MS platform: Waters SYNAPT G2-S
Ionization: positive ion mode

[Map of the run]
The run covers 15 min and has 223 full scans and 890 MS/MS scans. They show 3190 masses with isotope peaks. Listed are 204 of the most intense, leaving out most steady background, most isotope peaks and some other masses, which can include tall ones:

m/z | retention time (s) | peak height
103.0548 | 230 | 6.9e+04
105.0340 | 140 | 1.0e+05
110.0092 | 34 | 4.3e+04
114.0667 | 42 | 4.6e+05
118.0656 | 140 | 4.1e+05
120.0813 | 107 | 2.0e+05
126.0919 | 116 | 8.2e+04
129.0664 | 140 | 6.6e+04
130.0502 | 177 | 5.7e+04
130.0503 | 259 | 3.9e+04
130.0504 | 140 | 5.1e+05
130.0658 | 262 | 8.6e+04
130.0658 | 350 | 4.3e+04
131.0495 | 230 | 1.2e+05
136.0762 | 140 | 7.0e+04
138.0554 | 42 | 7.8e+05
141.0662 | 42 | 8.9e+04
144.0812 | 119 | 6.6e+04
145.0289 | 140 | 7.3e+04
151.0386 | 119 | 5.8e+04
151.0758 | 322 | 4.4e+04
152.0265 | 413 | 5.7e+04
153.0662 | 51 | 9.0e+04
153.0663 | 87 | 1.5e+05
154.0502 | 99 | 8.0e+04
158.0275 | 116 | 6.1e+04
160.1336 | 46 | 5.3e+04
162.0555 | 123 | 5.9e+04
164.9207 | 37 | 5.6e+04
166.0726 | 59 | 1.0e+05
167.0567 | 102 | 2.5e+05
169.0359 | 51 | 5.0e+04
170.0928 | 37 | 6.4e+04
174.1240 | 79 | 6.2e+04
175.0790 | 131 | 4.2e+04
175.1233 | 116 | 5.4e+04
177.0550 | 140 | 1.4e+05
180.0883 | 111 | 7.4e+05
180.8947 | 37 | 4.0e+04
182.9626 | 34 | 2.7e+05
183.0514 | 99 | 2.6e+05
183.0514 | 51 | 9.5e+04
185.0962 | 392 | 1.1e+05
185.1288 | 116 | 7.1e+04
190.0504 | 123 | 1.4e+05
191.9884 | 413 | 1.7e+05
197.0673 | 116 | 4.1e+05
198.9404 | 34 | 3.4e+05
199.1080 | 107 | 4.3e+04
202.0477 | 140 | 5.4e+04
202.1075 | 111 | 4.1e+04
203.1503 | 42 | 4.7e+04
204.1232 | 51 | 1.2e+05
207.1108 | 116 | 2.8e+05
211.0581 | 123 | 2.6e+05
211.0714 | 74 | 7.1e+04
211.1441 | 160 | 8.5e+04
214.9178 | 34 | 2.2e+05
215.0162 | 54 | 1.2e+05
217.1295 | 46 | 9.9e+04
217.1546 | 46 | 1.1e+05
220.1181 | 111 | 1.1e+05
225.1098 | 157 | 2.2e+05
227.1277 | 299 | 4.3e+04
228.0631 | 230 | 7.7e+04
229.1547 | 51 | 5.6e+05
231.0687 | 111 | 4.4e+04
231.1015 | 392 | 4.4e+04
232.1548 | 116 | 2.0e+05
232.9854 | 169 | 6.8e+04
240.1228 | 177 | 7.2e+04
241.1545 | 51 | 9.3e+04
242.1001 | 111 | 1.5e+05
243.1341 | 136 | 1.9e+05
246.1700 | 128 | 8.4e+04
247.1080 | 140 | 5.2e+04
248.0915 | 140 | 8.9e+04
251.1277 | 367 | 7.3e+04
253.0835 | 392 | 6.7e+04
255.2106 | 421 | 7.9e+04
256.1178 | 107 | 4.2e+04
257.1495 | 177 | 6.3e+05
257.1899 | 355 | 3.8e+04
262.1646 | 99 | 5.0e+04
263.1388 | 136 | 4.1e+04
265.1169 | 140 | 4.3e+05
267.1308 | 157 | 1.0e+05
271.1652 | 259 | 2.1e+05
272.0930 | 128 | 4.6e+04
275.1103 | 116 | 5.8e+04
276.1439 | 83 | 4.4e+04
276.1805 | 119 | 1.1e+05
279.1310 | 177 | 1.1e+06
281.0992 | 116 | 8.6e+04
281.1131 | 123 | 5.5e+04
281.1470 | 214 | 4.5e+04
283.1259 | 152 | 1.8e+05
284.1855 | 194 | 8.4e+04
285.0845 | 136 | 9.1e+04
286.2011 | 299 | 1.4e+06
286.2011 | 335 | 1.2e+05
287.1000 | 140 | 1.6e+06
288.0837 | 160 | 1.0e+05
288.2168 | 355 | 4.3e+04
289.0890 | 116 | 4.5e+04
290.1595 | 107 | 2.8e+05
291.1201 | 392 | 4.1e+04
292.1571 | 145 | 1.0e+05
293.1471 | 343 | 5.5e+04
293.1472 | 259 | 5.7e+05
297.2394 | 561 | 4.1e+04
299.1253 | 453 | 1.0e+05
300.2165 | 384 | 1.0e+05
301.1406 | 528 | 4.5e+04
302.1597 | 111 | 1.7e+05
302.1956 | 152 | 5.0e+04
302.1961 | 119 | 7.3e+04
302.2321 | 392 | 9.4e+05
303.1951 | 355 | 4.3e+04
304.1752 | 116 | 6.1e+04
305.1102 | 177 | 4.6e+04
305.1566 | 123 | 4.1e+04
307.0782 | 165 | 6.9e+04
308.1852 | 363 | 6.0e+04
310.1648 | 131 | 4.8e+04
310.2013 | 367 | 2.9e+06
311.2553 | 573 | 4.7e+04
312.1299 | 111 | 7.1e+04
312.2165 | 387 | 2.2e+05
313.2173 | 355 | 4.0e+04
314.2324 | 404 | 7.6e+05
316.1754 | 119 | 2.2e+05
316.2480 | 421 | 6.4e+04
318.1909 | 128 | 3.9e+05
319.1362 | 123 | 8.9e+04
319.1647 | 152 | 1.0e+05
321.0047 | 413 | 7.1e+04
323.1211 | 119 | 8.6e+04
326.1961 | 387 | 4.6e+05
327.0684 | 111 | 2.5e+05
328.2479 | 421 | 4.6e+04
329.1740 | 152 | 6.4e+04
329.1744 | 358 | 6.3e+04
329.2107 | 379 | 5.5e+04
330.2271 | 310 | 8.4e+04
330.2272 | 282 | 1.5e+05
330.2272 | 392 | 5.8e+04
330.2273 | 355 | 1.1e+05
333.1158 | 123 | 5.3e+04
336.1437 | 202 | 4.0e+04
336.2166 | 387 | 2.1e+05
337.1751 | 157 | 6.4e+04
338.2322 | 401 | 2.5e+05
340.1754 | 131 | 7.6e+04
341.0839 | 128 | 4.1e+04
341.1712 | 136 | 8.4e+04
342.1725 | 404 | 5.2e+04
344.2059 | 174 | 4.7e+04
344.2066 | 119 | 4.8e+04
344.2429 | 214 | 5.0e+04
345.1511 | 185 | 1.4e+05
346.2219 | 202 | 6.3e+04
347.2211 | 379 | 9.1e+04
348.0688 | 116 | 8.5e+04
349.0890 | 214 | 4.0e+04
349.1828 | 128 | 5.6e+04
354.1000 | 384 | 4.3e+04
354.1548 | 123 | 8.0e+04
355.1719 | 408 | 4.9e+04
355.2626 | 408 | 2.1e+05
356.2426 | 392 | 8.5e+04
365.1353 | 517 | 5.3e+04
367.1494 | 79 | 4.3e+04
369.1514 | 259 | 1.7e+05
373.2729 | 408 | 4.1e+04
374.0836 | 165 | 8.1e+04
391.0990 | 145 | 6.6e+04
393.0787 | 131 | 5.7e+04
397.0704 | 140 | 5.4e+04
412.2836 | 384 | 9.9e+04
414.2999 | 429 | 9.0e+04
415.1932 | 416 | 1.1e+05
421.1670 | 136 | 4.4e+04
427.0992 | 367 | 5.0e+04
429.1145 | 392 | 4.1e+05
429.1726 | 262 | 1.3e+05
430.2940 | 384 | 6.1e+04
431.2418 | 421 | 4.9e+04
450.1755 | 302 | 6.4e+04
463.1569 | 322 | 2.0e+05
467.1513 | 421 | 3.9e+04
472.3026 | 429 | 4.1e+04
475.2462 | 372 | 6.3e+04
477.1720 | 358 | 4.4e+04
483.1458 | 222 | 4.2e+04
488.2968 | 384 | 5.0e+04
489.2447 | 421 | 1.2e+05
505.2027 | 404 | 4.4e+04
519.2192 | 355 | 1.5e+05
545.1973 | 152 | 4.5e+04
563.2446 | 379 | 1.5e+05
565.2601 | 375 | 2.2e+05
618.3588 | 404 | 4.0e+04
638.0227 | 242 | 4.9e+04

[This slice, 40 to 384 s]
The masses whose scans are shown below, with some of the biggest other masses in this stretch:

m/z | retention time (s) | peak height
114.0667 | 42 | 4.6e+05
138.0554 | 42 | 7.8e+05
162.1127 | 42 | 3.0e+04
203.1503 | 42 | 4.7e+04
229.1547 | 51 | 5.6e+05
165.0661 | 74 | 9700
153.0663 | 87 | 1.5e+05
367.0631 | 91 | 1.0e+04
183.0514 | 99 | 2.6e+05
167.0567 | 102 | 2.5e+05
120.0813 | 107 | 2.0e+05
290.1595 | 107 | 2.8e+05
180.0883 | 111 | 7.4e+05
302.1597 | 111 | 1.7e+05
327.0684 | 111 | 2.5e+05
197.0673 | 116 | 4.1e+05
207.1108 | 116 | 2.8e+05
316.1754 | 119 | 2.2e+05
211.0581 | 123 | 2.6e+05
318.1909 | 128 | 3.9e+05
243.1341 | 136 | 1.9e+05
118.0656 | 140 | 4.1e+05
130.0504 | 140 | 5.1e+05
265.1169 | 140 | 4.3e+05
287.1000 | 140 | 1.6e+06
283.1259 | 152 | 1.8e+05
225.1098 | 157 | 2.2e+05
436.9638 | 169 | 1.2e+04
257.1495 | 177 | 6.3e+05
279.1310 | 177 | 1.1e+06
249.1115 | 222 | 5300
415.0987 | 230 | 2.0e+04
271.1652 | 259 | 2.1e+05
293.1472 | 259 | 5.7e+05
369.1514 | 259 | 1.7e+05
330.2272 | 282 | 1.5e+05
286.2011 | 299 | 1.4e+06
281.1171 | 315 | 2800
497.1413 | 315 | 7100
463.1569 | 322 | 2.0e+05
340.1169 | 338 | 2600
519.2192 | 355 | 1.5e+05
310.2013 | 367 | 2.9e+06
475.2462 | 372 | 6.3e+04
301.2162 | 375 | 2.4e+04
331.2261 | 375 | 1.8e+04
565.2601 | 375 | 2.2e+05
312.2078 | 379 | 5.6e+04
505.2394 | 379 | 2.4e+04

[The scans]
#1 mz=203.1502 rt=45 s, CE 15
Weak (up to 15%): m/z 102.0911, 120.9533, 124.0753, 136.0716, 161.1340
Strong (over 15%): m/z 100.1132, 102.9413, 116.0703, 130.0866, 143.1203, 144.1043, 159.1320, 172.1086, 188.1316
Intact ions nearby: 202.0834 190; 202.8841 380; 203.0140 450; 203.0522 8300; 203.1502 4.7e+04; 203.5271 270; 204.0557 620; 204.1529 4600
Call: Neutral losses: CH5N to 172.1086. Low-mass fragments fit 116.0703 C5H10NO2+, 100.1132 C6H14N+. No formula scored well. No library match.

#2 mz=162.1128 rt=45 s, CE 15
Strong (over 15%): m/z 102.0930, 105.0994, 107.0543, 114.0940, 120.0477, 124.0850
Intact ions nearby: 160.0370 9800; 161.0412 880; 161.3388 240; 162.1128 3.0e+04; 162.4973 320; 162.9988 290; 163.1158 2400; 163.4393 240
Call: Composition C7H16NO3+; not identified further. This scan alone may not settle the call. Much of the strong signal is not assigned to this ion.

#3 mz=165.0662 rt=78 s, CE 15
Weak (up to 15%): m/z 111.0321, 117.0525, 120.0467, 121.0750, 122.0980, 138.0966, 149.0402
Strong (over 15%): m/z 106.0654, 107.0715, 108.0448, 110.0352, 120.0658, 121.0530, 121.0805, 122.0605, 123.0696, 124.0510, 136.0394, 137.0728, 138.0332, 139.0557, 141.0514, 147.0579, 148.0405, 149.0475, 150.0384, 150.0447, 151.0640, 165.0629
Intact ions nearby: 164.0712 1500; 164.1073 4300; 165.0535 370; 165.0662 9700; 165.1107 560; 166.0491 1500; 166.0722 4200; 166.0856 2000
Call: Neutral losses: NH3 to 148.0405, HNCO to 122.0605. Low-mass fragments fit 106.0654 C7H8N+. No formula scored well. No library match.

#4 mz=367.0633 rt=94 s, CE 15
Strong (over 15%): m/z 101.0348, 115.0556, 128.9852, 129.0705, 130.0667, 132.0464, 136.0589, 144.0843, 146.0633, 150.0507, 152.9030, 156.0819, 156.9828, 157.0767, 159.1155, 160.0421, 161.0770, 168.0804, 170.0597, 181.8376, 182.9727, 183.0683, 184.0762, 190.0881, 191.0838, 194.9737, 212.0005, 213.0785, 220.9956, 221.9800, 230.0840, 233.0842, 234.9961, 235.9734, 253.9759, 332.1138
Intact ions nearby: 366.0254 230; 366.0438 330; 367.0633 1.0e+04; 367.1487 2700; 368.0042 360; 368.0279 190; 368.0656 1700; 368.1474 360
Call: Low-mass fragments fit 156.0819 C11H10N+, 129.0705 C10H9+. No formula scored well. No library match.

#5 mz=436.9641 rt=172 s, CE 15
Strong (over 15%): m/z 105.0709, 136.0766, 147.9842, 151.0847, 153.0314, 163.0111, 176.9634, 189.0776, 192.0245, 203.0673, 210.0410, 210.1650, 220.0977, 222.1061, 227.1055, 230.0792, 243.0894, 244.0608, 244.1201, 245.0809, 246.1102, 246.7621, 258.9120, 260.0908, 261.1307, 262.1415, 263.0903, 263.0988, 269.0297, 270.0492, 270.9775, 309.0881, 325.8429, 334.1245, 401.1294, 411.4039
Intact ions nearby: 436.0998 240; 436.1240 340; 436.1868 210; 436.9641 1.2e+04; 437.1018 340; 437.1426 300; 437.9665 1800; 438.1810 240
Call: Low-mass fragments fit 136.0766 C8H10NO+, 105.0709 C8H9+. No formula scored well. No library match.

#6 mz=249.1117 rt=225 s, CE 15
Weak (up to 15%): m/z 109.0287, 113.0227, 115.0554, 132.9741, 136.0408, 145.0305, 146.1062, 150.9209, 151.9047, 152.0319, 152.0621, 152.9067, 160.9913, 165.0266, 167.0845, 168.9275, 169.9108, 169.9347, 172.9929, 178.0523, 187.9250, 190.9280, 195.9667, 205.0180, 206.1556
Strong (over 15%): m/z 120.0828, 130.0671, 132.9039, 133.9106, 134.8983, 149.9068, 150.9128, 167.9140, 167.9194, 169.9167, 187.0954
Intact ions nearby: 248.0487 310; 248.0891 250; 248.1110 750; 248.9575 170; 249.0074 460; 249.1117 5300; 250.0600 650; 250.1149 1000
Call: Composition C14H17O4+; not identified further. Another ion of the same compound would help confirm this. Much of the strong signal is not assigned to this ion.

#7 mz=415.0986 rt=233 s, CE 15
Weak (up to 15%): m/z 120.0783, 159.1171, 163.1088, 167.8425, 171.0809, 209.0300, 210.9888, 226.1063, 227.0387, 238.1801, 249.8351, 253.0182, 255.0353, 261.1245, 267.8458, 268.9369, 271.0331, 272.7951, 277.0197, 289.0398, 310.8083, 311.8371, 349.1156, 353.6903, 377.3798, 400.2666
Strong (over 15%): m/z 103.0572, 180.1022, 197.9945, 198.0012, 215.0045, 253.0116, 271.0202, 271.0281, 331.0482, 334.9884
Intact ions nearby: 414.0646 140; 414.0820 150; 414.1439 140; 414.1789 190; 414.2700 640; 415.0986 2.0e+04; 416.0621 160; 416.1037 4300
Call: Low-mass fragments fit 159.1171 C12H15+. Ranked ion formulas (unconfirmed): C16H19N2O11+ 0.12. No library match.

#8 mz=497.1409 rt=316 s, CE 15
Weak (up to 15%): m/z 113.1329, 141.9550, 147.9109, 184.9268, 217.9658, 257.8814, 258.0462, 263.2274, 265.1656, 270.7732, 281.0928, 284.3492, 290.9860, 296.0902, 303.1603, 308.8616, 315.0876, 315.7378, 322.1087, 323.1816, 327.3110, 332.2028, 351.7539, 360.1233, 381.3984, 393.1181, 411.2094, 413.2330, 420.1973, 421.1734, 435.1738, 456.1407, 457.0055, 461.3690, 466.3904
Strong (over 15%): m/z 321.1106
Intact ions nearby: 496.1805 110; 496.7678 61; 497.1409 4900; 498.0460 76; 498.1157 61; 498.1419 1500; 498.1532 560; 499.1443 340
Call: Ion formula probably C24H26NaO10+. This scan alone may not settle the call.
Peak formulas, by exact mass:
- 321.1106 C18H18NaO4+
- 315.0876 C17H15O6+
- 303.1603 C18H23O4+
- 281.0928 C19H14NaO+

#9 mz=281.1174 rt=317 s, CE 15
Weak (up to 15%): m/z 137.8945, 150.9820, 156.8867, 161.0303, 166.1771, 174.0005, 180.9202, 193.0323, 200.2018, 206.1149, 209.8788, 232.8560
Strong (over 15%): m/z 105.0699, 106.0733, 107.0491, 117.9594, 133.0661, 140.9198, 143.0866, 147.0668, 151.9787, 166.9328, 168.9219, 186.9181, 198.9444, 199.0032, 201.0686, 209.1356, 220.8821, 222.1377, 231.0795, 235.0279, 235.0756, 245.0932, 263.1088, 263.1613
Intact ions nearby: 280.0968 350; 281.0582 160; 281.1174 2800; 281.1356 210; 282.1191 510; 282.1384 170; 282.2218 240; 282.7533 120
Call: Ion formula probably C18H17O3+. Much of the strong signal is not assigned to this ion.

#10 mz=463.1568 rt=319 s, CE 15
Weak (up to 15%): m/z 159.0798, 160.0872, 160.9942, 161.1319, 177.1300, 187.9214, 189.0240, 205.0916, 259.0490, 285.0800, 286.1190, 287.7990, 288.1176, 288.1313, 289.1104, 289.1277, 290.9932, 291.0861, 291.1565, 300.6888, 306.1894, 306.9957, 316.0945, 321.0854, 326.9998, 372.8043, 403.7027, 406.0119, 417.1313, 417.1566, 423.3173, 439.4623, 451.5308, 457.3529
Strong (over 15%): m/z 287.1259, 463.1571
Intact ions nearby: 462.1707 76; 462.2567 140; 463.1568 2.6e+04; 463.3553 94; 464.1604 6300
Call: Ion formula probably C21H28NaO10+. This scan alone may not settle the call.
Peak formulas, by exact mass:
- 463.1571 C21H28NaO10+ (precursor)
- 287.1259 C15H20NaO4+

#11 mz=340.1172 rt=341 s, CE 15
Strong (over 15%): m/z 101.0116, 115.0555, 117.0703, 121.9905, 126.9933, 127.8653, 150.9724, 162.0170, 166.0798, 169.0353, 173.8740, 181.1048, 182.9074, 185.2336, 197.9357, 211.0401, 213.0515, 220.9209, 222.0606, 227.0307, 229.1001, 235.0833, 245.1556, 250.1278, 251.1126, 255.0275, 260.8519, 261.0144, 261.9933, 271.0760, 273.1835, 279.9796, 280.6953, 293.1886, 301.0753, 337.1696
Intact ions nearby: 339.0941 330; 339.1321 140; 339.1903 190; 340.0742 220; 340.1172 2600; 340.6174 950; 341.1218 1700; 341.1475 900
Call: Low-mass fragments fit 117.0703 C9H9+, 115.0555 C9H7+. No formula scored well. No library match. The spectrum may be mixed.

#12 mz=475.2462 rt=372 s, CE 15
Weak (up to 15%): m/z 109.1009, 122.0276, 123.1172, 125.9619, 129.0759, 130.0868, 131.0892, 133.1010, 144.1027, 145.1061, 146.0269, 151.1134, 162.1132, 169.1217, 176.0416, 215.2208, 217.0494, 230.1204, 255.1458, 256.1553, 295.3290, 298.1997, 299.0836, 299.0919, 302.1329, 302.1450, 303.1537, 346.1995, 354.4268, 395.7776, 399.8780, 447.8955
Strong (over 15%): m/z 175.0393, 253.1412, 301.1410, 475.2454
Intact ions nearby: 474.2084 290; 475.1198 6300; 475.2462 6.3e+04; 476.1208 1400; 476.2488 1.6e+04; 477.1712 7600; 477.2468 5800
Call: C22H39N2O7S+; most likely C22H38N2O7S as [M+H]+. No structure assigned. This scan alone may not settle the call.
Possible structures for C22H38N2O7S [M+H]+ (probability):
- 12% CCCCCC=CC(CC(=O)OC(CC(=O)[O-])C[N+](C)(C)C)SCC(NC(C)=O)C(=O)O (in silico)
- 88% other
Peak formulas, by exact mass:
- 475.2454 C22H39N2O7S+ (precursor)
- 303.1537 C13H23N2O6+
- 299.0919 C9H19N2O7S+
- 298.1997 C16H28NO4+
- 256.1553 C13H22NO4+
- 253.1412 C9H21N2O6+
- 230.1204 C11H20NO2S+
- 175.0393 C10H7O3+
- 169.1217 C10H17O2+
- 162.1132 C7H16NO3+
- 146.0269 C5H8NO2S+
- 144.1027 C7H14NO2+
- 133.1010 C10H13+
- 130.0868 C6H12NO2+
- 123.1172 C9H15+
- 122.0276 C3H8NO2S+
- 109.1009 C8H13+

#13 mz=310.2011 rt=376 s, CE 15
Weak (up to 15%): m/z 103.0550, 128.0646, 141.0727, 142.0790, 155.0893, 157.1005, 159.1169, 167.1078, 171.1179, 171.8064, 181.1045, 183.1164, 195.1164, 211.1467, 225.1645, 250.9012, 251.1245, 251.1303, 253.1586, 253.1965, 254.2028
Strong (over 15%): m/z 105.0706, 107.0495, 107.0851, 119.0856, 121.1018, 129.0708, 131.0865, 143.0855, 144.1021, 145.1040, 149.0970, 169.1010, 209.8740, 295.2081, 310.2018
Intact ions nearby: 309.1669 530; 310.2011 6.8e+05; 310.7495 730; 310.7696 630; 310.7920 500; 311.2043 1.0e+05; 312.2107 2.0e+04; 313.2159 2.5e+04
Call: Ion formula probably C17H28NO4+. This scan alone may not settle the call.
Peak formulas, by exact mass:
- 310.2018 C17H28NO4+ (precursor)
- 211.1467 C16H19+
- 195.1164 C15H15+
- 183.1164 C14H15+
- 169.1010 C13H13+
- 167.1078 C10H15O2+
- 159.1169 C12H15+
- 157.1005 C12H13+
- 149.0970 C10H13O+
- 144.1021 C7H14NO2+
- 143.0855 C11H11+
- 131.0865 C10H11+
- 129.0708 C10H9+
- 121.1018 C9H13+
- 119.0856 C9H11+
- 107.0851 C8H11+
- 107.0495 C7H7O+
- 105.0706 C8H9+
- 103.0550 C8H7+

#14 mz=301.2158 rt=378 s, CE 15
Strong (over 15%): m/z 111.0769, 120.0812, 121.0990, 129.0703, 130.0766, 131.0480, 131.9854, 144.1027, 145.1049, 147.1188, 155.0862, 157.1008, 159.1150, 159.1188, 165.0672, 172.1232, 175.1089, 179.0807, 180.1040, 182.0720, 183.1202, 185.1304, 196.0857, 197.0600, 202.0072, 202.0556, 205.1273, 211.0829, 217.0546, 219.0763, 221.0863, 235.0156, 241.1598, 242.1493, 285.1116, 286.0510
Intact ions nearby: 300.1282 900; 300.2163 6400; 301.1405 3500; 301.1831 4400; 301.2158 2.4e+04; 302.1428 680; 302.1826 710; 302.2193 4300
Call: Low-mass fragments fit 155.0862 C12H11+, 129.0703 C10H9+. No formula scored well. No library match.

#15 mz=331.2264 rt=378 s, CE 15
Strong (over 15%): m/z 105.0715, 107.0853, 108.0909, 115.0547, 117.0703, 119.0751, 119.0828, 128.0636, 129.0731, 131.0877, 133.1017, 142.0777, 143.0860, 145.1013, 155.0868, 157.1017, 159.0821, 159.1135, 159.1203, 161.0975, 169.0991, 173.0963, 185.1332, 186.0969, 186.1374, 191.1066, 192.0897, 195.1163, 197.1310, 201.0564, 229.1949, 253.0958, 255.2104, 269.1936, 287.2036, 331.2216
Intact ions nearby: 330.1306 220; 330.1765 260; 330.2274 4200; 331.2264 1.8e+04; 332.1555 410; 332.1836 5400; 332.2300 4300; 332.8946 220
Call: Composition C21H31O3+; not identified further. Much of the strong signal is not assigned to this ion.

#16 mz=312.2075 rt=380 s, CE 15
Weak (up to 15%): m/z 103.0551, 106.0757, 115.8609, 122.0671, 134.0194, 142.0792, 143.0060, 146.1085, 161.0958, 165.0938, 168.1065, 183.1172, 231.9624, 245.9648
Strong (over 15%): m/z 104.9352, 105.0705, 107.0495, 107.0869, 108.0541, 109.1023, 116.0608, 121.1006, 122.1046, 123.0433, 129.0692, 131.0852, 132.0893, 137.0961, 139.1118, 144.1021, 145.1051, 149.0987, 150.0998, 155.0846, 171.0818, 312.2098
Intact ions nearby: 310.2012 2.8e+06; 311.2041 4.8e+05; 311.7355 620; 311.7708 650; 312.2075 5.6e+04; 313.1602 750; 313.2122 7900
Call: Low-mass fragments fit 109.1023 C8H13+, 107.0869 C8H11+, 105.0705 C8H9+, 103.0551 C8H7+. No formula scored well. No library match.

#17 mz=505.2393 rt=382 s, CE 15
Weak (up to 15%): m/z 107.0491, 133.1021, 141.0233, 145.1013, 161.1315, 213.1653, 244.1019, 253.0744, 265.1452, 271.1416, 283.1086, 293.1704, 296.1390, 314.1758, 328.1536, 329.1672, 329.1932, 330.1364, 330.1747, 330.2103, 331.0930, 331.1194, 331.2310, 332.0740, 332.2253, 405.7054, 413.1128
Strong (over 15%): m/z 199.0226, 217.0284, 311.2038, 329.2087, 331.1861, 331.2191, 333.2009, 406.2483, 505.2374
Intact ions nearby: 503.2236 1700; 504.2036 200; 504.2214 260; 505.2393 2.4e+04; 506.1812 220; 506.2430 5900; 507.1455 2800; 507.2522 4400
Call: Ion formula probably C25H38NaO9+. This scan alone may not settle the call.
Peak formulas, by exact mass:
- 505.2374 C25H38NaO9+ (precursor)
- 331.1861 C18H28NaO4+
- 329.2087 C19H30NaO3+
- 293.1704 C15H26NaO4+
- 265.1452 C15H21O4+
- 213.1653 C16H21+
- 145.1013 C11H13+
- 133.1021 C10H13+
- 107.0491 C7H7O+

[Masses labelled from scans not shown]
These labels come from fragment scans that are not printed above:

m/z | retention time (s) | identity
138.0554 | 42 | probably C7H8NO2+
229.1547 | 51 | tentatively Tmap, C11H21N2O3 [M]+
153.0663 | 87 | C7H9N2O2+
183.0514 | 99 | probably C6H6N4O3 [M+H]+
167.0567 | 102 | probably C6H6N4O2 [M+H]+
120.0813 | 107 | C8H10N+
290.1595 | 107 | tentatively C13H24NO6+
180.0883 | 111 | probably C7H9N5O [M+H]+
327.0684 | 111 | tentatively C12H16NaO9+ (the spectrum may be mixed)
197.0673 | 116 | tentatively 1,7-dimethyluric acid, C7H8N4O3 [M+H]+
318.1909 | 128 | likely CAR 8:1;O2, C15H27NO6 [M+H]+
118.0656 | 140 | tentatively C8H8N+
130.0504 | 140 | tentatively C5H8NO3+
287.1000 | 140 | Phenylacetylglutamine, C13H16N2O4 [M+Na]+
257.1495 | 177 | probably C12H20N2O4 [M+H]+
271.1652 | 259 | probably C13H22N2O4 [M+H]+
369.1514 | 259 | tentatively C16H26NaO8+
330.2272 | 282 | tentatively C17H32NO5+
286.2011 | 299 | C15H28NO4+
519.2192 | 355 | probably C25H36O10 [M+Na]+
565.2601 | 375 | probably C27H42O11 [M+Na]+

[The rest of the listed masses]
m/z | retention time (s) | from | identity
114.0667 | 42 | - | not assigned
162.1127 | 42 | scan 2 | probably C7H16NO3+ (the spectrum may be mixed)
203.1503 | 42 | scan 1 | not assigned
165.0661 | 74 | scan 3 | not assigned
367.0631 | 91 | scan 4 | not assigned
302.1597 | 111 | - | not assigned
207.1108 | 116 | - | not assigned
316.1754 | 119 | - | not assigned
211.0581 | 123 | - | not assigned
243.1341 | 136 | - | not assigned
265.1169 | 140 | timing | probably [M+H]+ of the molecule that gives 287.1000 (Phenylacetylglutamine)
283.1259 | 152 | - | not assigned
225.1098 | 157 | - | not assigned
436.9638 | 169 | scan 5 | not assigned
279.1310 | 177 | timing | probably [M+Na]+ of the molecule that gives 257.1495 (C12H20N2O4)
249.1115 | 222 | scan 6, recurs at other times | probably C14H17O4+ (the spectrum may be mixed) (perhaps background, or a peak's tail)
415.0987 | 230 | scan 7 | not assigned
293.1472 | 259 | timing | probably [M+Na]+ of the molecule that gives 271.1652 (C13H22N2O4)
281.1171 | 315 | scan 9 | tentatively C18H17O3+ (the spectrum may be mixed)
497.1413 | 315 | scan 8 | tentatively C24H26NaO10+
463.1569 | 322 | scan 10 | tentatively C21H28NaO10+
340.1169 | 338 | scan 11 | not assigned
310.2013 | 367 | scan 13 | tentatively C17H28NO4+
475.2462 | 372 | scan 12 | probably C22H38N2O7S [M+H]+
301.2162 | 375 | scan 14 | not assigned
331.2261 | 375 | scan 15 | probably C21H31O3+ (the spectrum may be mixed)
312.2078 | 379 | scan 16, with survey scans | probably an isotope peak of 310.2013
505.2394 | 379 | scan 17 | tentatively C25H38NaO9+

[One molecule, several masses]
- At 140 s, 2 masses probably come from one molecule, Phenylacetylglutamine (C13H16N2O4): 287.1000 [M+Na]+ and 265.1169 [M+H]+.
- At 177 s, 2 masses probably come from one molecule, C12H20N2O4: 257.1495 [M+H]+ and 279.1310 [M+Na]+.
- At 259 s, 2 masses probably come from one molecule, C13H22N2O4: 271.1652 [M+H]+ and 293.1472 [M+Na]+.